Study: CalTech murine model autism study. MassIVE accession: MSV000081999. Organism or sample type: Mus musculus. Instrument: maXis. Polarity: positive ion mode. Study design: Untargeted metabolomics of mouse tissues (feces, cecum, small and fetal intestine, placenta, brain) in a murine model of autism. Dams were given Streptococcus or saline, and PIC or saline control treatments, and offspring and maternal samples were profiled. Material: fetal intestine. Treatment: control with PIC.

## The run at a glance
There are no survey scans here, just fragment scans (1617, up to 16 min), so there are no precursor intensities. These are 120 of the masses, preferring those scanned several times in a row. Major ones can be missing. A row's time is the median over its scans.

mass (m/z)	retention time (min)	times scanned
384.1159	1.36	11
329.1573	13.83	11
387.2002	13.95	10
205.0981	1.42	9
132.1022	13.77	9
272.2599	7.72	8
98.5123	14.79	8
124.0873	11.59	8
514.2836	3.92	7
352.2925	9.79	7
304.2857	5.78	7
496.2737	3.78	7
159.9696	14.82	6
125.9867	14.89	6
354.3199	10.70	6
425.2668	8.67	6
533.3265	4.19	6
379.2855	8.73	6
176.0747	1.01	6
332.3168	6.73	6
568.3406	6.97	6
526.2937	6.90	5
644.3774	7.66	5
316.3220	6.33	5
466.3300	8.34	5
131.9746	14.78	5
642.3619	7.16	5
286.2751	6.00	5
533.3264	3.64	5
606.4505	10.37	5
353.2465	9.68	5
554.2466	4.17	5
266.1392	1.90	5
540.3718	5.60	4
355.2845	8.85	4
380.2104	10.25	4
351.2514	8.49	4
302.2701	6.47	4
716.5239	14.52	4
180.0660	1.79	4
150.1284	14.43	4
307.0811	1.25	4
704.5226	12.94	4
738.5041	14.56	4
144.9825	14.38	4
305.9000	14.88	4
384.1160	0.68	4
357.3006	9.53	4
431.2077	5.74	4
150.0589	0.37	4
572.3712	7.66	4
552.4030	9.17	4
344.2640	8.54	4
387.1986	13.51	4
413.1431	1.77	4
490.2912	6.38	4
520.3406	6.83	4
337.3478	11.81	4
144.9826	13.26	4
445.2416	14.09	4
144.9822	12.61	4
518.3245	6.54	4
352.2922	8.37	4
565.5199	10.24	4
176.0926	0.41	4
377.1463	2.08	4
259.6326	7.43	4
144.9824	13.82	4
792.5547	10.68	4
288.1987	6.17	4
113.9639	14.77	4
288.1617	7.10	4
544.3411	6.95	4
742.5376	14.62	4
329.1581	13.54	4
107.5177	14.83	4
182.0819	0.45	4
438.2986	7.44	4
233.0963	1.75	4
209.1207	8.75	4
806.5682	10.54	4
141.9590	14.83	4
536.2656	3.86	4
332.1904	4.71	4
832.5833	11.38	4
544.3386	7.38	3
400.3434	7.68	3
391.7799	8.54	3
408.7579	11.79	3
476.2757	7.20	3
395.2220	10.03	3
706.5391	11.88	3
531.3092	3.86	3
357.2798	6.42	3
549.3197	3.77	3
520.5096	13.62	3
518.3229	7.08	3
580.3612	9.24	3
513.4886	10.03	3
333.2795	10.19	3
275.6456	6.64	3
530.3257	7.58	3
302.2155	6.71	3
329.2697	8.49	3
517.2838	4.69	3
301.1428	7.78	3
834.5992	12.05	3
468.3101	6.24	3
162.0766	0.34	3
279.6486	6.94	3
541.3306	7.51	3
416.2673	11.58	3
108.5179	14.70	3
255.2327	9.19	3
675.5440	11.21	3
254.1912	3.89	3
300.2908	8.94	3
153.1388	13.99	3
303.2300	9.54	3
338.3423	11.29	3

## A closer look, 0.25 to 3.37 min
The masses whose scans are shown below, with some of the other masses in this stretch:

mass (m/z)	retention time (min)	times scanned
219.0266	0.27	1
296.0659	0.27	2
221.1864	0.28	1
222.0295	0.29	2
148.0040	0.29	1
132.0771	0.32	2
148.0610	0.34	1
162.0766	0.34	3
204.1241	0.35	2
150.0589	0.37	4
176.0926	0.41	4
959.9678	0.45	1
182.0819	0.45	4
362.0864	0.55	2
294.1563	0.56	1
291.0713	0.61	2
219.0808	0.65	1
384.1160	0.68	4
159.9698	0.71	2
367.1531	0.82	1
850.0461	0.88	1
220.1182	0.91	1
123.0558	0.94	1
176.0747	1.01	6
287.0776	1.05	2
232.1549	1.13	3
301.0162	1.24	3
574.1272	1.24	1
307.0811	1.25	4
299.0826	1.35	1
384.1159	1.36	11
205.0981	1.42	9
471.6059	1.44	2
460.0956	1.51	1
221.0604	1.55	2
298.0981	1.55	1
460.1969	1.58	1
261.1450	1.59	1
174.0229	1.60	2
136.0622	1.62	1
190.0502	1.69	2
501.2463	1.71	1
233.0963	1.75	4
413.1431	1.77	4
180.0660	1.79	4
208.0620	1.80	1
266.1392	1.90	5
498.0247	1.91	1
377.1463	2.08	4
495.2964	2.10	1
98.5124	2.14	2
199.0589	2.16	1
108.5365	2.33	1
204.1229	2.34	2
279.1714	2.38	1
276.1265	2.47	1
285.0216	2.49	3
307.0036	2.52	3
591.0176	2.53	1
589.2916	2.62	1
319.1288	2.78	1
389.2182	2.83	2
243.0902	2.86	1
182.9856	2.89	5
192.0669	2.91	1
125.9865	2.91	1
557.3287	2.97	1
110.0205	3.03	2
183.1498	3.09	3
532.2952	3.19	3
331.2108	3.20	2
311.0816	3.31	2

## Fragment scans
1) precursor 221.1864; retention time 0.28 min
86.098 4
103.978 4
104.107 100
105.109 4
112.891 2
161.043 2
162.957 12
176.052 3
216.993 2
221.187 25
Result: Small ions: 104.107 C5H14NO+. Often a marker: 104.107 (choline); isomers are possible. Formula candidates: C10H25N2O3+ 0.11.

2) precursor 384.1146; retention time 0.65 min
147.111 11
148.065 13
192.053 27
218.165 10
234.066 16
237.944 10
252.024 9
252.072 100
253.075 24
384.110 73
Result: Neutral losses: C5H8O4 to 252.072. Formula candidates: C16H23N3O4PS+ 0.36. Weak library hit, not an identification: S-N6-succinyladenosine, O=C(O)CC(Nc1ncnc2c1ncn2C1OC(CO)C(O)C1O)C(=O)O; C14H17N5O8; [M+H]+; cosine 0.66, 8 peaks.

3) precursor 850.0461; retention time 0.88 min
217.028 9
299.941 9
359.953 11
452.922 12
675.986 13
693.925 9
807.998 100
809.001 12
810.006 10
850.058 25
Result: Neutral losses: C3H6 to 807.998.

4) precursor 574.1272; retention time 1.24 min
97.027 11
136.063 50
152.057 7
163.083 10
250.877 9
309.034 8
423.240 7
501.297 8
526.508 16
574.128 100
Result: Best ion formula, uncertain: C19H25N7O12P+. This scan alone may not settle the call. (p = 0.65).
Peak formulas, by exact mass:
  97.027: C3H3N3O+•
  152.057: C5H6N5O+
  163.083: C4H11N4O3+
  574.128: C19H25N7O12P+ precursor
Candidates for C19H24N7O12P [M+H]+, with the chance of each:
  Nc1ncnc2c1ncn2C1OC(CO)C(OP(=O)(O)OCC2OC(n3ccc(=O)[nH]c3=O)C(O)C2O)C1O, p=0.13
  Uridylyladenosine, Nc1ncnc2c1ncn2C1OC(COP(=O)(O)OC2C(CO)OC(n3ccc(=O)[nH]c3=O)C2O)C(O)C1O, p=0.11
  Nc1ncnc2c1ncn2C1OC(COP(=O)(O)OC2C(O)C(CO)OC2n2ccc(O)nc2=O)C(O)C1O, p=0.07
  Nc1ncnc2c1ncn2C1OC(CO)C(O)C1OP(=O)(O)OCC1OC(n2ccc(=O)[nH]c2=O)C(O)C1O, p=0.04
  not listed, p=0.65

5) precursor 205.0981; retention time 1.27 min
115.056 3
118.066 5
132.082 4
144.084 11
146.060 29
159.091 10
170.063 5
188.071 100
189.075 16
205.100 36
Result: [M+H]+ of Tryptophan (C11H12N2O2); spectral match. NC(Cc1c[nH]c2ccccc12)C(=O)O Could also be O=C(O)CNCc1c[nH]c2ccccc12. Class: Organoheterocyclic compounds / Indoles and derivatives.
Peak formulas, by exact mass:
  118.066: C8H8N+ loss of C3H5NO2
  132.082: C9H10N+ loss of C2H3NO2
  146.060: C9H8NO+ loss of C2H5NO
  159.091: C10H11N2+ loss of CH2O2
  188.071: C11H10NO2+ loss of NH3

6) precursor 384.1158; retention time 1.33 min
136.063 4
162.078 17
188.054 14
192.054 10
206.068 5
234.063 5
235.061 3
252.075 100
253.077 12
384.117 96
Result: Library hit: S-N6-succinyladenosine; C14H17N5O8; [M+H]+; O=C(O)CC(Nc1ncnc2c1ncn2C1OC(CO)C(O)C1O)C(=O)O. No standard was run, so an isomer is possible. (Purine nucleosides).
Peak formulas, by exact mass:
  136.063: C5H6N5+ protonated adenine
  162.078: C7H8N5+
  188.054: C5H8N4O4+•
  192.054: C9H8N2O3+•
  206.068: C8H8N5O2+
  234.063: C9H8N5O3+
  384.117: C14H18N5O8+ precursor

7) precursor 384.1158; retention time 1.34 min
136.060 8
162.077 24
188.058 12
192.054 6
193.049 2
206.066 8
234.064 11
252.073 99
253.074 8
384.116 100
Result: Putatively S-N6-succinyladenosine (C14H17N5O8, [M+H]+): n1(C2OC(CO)C(O)C2O)cnc2c(NC(CC(=O)O)C(=O)O)ncnc21. Class: Nucleosides, nucleotides, and analogues > Purine nucleosides.
Peak formulas, by exact mass:
  136.060: C4H10NO4+
  188.058: C8H6N5O+
  234.064: C9H8N5O3+
  252.073: C9H10N5O4+
  384.116: C14H18N5O8+ precursor

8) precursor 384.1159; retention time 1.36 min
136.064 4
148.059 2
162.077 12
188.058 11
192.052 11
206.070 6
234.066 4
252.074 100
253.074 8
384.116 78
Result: Putatively S-N6-succinyladenosine (C14H17N5O8, [M+H]+): O=C(O)CC(Nc1ncnc2c1ncn2C1OC(CO)C(O)C1O)C(=O)O. Belongs to Nucleosides, nucleotides, and analogues / Purine nucleosides.
Peak formulas, by exact mass:
  162.077: C6H12NO4+
  188.058: C8H6N5O+
  192.052: C7H6N5O2+
  252.074: C9H10N5O4+
  384.116: C14H18N5O8+ precursor

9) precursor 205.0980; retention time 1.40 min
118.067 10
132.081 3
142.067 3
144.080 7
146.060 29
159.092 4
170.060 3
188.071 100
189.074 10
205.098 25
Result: Putatively Tryptophan (C11H12N2O2, [M+H]+): NC(Cc1c[nH]c2ccccc12)C(=O)O The isomer O=C(O)CNCc1c[nH]c2ccccc12 fits about as well. Compound class: Organoheterocyclic compounds / Indoles and derivatives.
Peak formulas, by exact mass:
  132.081: C9H10N+ loss of C2H3NO2
  146.060: C9H8NO+ loss of C2H5NO
  159.092: C10H11N2+ loss of CH2O2
  170.060: C11H8NO+ loss of H2O + NH3
  188.071: C11H10NO2+ loss of NH3
  205.098: C11H13N2O2+ precursor

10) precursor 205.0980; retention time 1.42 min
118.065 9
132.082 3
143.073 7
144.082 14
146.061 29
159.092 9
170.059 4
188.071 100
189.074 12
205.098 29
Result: Putatively Tryptophan (C11H12N2O2, [M+H]+): [nH]1cc(CC(N)C(=O)O)c2ccccc12 The isomer O=C(O)CNCc1c[nH]c2ccccc12 fits about as well. Compound class: Organoheterocyclic compounds / Indoles and derivatives.
Peak formulas, by exact mass:
  118.065: C8H8N+ loss of C3H5NO2
  132.082: C9H10N+ loss of C2H3NO2
  146.061: C9H8NO+ loss of C2H5NO
  159.092: C10H11N2+ loss of CH2O2
  188.071: C11H10NO2+ loss of NH3
  205.098: C11H13N2O2+ precursor

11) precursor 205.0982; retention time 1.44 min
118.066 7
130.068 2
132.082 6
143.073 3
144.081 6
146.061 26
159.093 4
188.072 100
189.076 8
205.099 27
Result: [M+H]+ of Tryptophan (C11H12N2O2); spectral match. c1cccc2[nH]cc(CC(N)C(=O)O)c12 Ambiguous: O=C(O)CNCc1c[nH]c2ccccc12 fits too.
Peak formulas, by exact mass:
  118.066: C8H8N+ loss of C3H5NO2
  132.082: C9H10N+ loss of C2H3NO2
  144.081: C10H10N+ loss of CH3NO2
  146.061: C9H8NO+ loss of C2H5NO
  188.072: C11H10NO2+ loss of NH3
  205.099: C11H13N2O2+ precursor

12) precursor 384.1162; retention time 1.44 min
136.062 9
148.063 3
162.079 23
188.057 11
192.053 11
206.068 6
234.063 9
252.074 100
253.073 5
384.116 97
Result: [M+H]+ of S-N6-succinyladenosine (C14H17N5O8); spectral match. O=C(O)CC(Nc1ncnc2c1ncn2C1OC(CO)C(O)C1O)C(=O)O. Belongs to Purine nucleosides.
Peak formulas, by exact mass:
  136.062: C5H6N5+ protonated adenine
  148.063: C6H6N5+
  162.079: C7H8N5+
  192.053: C9H8N2O3+•
  206.068: C8H8N5O2+
  234.063: C9H8N5O3+
  252.074: C9H10N5O4+
  253.073: C13H9N4O2+
  384.116: C14H18N5O8+ precursor

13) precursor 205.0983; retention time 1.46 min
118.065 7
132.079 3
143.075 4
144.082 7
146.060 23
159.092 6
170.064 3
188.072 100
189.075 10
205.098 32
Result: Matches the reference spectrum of Tryptophan. Formula C11H12N2O2, ion [M+H]+, structure NC(Cc1c[nH]c2ccccc12)C(=O)O. The isomer O=C(O)CNCc1c[nH]c2ccccc12 fits about as well.
Peak formulas, by exact mass:
  118.065: C8H8N+ loss of C3H5NO2
  144.082: C10H10N+ loss of CH3NO2
  146.060: C9H8NO+ loss of C2H5NO
  159.092: C10H11N2+ loss of CH2O2
  188.072: C11H10NO2+ loss of NH3
  205.098: C11H13N2O2+ precursor

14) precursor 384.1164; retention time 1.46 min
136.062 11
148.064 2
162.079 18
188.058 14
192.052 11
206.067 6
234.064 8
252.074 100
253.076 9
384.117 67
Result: [M+H]+, C14H17N5O8, O=C(O)CC(Nc1ncnc2c1ncn2C1OC(CO)C(O)C1O)C(=O)O, S-N6-succinyladenosine [level 2]. Class: Purine nucleosides.
Peak formulas, by exact mass:
  136.062: C5H6N5+ protonated adenine
  162.079: C7H8N5+
  188.058: C10H8N2O2+•
  192.052: C7H6N5O2+
  234.064: C9H8N5O3+
  252.074: C9H10N5O4+
  384.117: C14H18N5O8+ precursor

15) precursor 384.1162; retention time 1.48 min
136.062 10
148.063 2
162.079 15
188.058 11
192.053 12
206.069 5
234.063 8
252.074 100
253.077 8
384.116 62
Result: S-N6-succinyladenosine, C14H17N5O8, [M+H]+, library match (level 2). SMILES O=C(O)CC(Nc1ncnc2c1ncn2C1OC(CO)C(O)C1O)C(=O)O.
Peak formulas, by exact mass:
  136.062: C5H6N5+ protonated adenine
  148.063: C6H6N5+
  162.079: C9H10N2O+•
  188.058: C8H6N5O+
  192.053: C7H6N5O2+
  206.069: C8H8N5O2+
  234.063: C9H8N5O3+
  252.074: C9H10N5O4+
  384.116: C14H18N5O8+ precursor

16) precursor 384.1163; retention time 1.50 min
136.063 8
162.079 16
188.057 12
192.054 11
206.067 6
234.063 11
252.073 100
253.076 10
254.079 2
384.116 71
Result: Putatively S-N6-succinyladenosine (C14H17N5O8, [M+H]+): O=C(O)CC(Nc1ncnc2c1ncn2C1OC(CO)C(O)C1O)C(=O)O No standard was run, so an isomer is possible. Compound class: Purine nucleosides.
Peak formulas, by exact mass:
  162.079: C7H8N5+
  188.057: C8H6N5O+
  192.054: C9H8N2O3+•
  234.063: C9H8N5O3+
  252.073: C9H10N5O4+
  384.116: C14H18N5O8+ precursor

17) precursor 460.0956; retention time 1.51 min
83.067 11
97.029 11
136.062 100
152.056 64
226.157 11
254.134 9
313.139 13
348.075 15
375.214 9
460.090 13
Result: Small ions: 97.029 C5H5O2+.

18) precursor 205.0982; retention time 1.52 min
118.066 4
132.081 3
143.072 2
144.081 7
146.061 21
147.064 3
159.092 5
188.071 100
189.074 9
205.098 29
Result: Putatively Tryptophan (C11H12N2O2, [M+H]+): NC(Cc1c[nH]c2ccccc12)C(=O)O Could also be O=C(O)CNCc1c[nH]c2ccccc12. (Indoles and derivatives).
Peak formulas, by exact mass:
  118.066: C8H8N+ loss of C3H5NO2
  132.081: C9H10N+ loss of C2H3NO2
  144.081: C10H10N+ loss of CH3NO2
  146.061: C9H8NO+ loss of C2H5NO
  159.092: C10H11N2+ loss of CH2O2
  188.071: C11H10NO2+ loss of NH3
  205.098: C11H13N2O2+ precursor

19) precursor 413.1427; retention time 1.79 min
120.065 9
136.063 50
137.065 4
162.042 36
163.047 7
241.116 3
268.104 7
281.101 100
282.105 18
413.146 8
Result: Formula C15H20N6O8, ion [M+H]+. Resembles N6-Threonylcarbamoyladenosine (CC(O)C(NC(=O)Nc1ncnc2c1ncn2C1OC(CO)C(O)C1O)C(=O)O) but not peak for peak; possibly an isomer.
Peak formulas, by exact mass:
  120.065: C4H10NO3+
  136.063: C5H6N5+
  162.042: C6H4N5O+
  281.101: C10H13N6O4+
  413.146: C15H21N6O8+ precursor

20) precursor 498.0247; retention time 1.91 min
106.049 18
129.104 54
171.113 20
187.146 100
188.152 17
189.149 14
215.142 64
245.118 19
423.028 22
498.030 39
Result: Small ions: 171.113 C8H15N2O2+.

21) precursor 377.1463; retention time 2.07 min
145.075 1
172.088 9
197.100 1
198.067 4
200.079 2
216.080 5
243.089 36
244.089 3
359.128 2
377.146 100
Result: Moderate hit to Riboflavin, OCC(O)C(O)C(O)Cn1c2nc(=O)[nH]c(=O)c-2nc2cc(C)c(C)cc21; C17H20N4O6 as [M+H]+. The formula is firmer than the structure. Belongs to Organoheterocyclic compounds / Pteridines and derivatives.
Peak formulas, by exact mass:
  172.088: C10H10N3+
  198.067: C11H8N3O+
  243.089: C12H11N4O2+
  377.146: C17H21N4O6+ precursor

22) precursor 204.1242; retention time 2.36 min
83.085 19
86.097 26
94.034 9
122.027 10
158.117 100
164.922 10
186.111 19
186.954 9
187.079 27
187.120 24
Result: Formula candidates: C9H18NO4+ 0.88. If right, neutral C9H17NO4, [M+H]+. Under C9H18NO4+: assigned product ions: 158.117 C8H16NO2+, 86.097 C5H12N+, 83.085 C6H11+.

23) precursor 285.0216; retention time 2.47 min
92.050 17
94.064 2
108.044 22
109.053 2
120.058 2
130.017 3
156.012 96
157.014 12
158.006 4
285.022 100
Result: Ion formula C10H10ClN4O2S+; adduct and structure open. (p = 1.00).
Peak formulas, by exact mass:
  92.050: C6H6N+
  108.044: C6H6NO+
  156.012: C6H6NO2S+
  285.022: C10H10ClN4O2S+ precursor

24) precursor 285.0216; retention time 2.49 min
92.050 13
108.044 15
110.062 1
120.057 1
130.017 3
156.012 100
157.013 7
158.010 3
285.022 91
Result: Putatively Sulfachloropyridazine (C10H9ClN4O2S, [M+H]+): Nc1ccc(S(=O)(=O)Nc2ccc(Cl)nn2)cc1 The spectrum does not separate it from Sulfaclozine (Nc1ccc(S(=O)(=O)Nc2cncc(Cl)n2)cc1).
Peak formulas, by exact mass:
  92.050: C6H6N+
  108.044: C6H6NO+
  130.017: C4H5ClN3+
  156.012: C6H6NO2S+
  285.022: C10H10ClN4O2S+ precursor

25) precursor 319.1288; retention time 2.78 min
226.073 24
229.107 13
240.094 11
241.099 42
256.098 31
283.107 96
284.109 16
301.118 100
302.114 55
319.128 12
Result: Best ion formula, uncertain: C16H19N2O5+. This scan alone may not settle the call.

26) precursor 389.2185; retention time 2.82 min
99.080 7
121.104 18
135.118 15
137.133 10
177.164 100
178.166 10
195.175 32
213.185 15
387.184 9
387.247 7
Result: Ion formula C19H33O8+; adduct and structure open. (p = 0.99).
Peak formulas, by exact mass:
  99.080: C6H11O+
  135.118: C10H15+
  137.133: C10H17+
  177.164: C13H21+
  195.175: C13H23O+
  213.185: C13H25O2+

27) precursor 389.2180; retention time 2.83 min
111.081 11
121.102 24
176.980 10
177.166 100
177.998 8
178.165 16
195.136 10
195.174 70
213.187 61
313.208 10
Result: Ion C19H33O8+, likely [M+H]+ of C19H32O8; structure open. Much of the strong signal is not assigned to this ion.

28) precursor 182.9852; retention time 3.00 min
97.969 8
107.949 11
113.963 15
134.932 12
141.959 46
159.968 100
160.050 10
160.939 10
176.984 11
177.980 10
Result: Likely inorganic or metal-containing ion. (p = 0.80)

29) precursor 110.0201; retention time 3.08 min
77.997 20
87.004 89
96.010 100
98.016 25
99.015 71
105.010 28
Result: Likely inorganic or metal-containing ion. This scan alone may not settle the call. (p = 0.90)

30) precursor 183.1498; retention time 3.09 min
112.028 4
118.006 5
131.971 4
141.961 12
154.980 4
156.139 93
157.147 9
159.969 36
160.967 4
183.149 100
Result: Best ion formula, uncertain: C10H19N2O+. (p = 0.57).
Peak formulas, by exact mass:
  156.139: C9H18NO+ loss of HCN
  183.149: C10H19N2O+ precursor

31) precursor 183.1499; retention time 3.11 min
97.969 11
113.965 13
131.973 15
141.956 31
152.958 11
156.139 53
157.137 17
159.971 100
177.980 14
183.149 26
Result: Ion formula C10H19N2O+; adduct and structure open. This scan alone may not settle the call. Much of the strong signal is not assigned to this ion.

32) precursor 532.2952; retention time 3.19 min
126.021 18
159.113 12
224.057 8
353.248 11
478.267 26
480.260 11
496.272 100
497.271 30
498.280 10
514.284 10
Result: Ion formula C26H46NO8S+; adduct and structure open. (p = 0.94). Likely class: Steroids and steroid derivatives.
Peak formulas, by exact mass:
  224.057: C10H10NO5+
  353.248: C24H33O2+
  496.272: C26H42NO6S+ loss of 2 H2O
  514.284: C26H44NO7S+ loss of H2O
Candidates for C26H45NO8S [M+H]+, with the chance of each:
  CCC12CCC(O)CC1C(O)C(O)C1C3CCC(C(C)CCC(=O)NCCS(=O)(=O)O)C3C(O)CC12, p=0.16
  CC(CC(O)C(=O)NCCS(=O)(=O)O)C1CC(O)C2C3C(O)CC4CC(O)CCC4(C)C3CCC12C, p=0.14
  CC(CC(O)C(=O)NCCS(=O)(=O)O)C1CCC2C3C(O)CC4CC(O)CCC4(C)C3CC(O)C12C, p=0.08
  CC(CCC(=O)NCCS(=O)(=O)O)C1CCC2C3C(O)CC4C(O)C(O)CCC4(C)C3CC(O)C12C, p=0.06
  not listed, p=0.56

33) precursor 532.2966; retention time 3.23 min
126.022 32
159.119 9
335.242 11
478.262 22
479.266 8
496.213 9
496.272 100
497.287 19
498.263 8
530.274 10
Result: Best ion formula, uncertain: C26H46NO8S+. This scan alone may not settle the call. (p = 0.80).
Peak formulas, by exact mass:
  126.022: C2H8NO3S+
  335.242: C21H35OS+
  478.262: C26H40NO5S+ loss of 3 H2O
  496.272: C26H42NO6S+ loss of 2 H2O
Candidates for C26H45NO8S [M+H]+, with the chance of each:
  CCC12CCC(O)CC1C(O)C(O)C1C3CCC(C(C)CCC(=O)NCCS(=O)(=O)O)C3C(O)CC12, p=0.13
  CC(CCC(=O)NCCS(=O)(=O)O)C1CCC2C3C(O)CC4C(O)C(O)CCC4(C)C3CC(O)C12C, p=0.08
  CC(CCC(=O)NCCS(=O)(=O)O)C1CCC2(O)C3C(O)CC4CC(O)CC(O)C4(C)C3CCC12C, p=0.07
  CC(CC(O)C(=O)NCCS(=O)(=O)O)C1CC(O)C2C3C(O)CC4CC(O)CCC4(C)C3CCC12C, p=0.03
  not listed, p=0.69

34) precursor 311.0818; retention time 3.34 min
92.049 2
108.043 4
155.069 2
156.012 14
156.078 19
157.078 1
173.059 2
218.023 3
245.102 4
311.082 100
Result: C12H14N4O4S, seen as [M+H]+. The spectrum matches Sulfadimethoxine, COc1cc(NS(=O)(=O)c2ccc(N)cc2)nc(OC)n1 (MSI level 2). Alternative with the same formula: Sulfadoxine (COc1ncnc(NS(=O)(=O)c2ccc(N)cc2)c1OC). Belongs to Benzenoids / Benzene and substituted derivatives.
Peak formulas, by exact mass:
  92.049: C6H6N+
  108.043: C4H4N4+•
  155.069: C6H9N3O2+•
  156.012: C6H6NO2S+
  156.078: C6H10N3O2+
  218.023: C6H8N3O4S+ loss of C6H7N
  311.082: C12H15N4O4S+ precursor

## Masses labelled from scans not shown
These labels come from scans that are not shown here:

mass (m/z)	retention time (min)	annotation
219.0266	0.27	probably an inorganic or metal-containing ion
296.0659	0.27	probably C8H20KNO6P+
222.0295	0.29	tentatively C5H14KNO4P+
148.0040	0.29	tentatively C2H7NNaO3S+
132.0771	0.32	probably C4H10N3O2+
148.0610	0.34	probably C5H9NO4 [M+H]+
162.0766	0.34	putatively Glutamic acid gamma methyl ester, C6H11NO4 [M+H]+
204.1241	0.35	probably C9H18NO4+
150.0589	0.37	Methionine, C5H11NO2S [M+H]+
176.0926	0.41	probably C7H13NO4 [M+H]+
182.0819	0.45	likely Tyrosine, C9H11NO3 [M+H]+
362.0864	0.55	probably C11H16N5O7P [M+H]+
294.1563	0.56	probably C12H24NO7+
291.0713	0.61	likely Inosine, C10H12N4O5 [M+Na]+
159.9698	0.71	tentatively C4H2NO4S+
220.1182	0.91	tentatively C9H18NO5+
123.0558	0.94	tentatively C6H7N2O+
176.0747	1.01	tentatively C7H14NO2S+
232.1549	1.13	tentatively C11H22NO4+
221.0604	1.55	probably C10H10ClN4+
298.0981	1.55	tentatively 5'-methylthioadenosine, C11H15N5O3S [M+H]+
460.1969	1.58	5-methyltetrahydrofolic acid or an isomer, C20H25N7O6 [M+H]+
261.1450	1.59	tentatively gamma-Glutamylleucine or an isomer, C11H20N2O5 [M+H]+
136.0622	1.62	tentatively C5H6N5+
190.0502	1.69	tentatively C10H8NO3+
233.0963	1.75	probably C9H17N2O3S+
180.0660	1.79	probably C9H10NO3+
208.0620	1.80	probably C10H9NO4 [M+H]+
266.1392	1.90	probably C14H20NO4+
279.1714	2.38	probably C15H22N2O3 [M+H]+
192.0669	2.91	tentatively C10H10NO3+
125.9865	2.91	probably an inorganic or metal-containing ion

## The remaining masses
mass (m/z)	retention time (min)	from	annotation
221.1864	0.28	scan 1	unlabelled
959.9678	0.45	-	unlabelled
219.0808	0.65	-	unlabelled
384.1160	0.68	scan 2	unlabelled
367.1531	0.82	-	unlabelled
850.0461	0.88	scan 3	unlabelled
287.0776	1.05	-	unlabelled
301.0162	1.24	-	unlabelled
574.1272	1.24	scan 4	tentatively C19H25N7O12P+
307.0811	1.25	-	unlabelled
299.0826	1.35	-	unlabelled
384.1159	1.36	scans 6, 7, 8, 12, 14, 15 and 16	putatively S-N6-succinyladenosine, C14H17N5O8 [M+H]+
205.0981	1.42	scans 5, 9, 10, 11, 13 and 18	putatively Tryptophan or an isomer, C11H12N2O2 [M+H]+
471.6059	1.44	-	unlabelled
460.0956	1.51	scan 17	unlabelled
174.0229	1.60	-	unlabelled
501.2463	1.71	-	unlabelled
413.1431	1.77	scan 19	tentatively N6-Threonylcarbamoyladenosine or an isomer, C15H20N6O8 [M+H]+
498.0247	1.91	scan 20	unlabelled
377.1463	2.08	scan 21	tentatively Riboflavin or an isomer, C17H20N4O6 [M+H]+
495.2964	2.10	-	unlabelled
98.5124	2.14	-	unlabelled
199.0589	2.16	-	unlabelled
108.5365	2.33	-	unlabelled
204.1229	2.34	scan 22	unlabelled
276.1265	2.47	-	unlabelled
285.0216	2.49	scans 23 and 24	putatively Sulfachloropyridazine or an isomer, C10H9ClN4O2S [M+H]+, often an added standard
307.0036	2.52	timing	probably [M+Na]+ of the molecule that gives 285.0216 (putatively Sulfachloropyridazine or an isomer), often an added standard
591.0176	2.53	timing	probably [2M+Na]+ of the molecule that gives 285.0216 (putatively Sulfachloropyridazine or an isomer), often an added standard
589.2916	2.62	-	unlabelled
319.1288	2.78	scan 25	tentatively C16H19N2O5+
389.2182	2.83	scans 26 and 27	probably C19H32O8 [M+H]+ (the spectrum may be mixed)
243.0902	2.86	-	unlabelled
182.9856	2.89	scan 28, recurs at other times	probably an inorganic or metal-containing ion (perhaps background, or a peak's tail)
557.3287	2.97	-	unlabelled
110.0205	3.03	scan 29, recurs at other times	probably an inorganic or metal-containing ion (perhaps background, or a peak's tail)
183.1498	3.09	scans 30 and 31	tentatively C10H19N2O+
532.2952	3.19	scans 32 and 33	C26H46NO8S+
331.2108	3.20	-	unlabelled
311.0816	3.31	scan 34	putatively Sulfadimethoxine or an isomer, C12H14N4O4S [M+H]+, often an added standard

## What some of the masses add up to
- At 2.49 min, 3 masses probably come from one molecule, putatively Sulfachloropyridazine or an isomer (C10H9ClN4O2S), often an added standard: 285.0216 [M+H]+, 307.0036 [M+Na]+ and 591.0176 [2M+Na]+.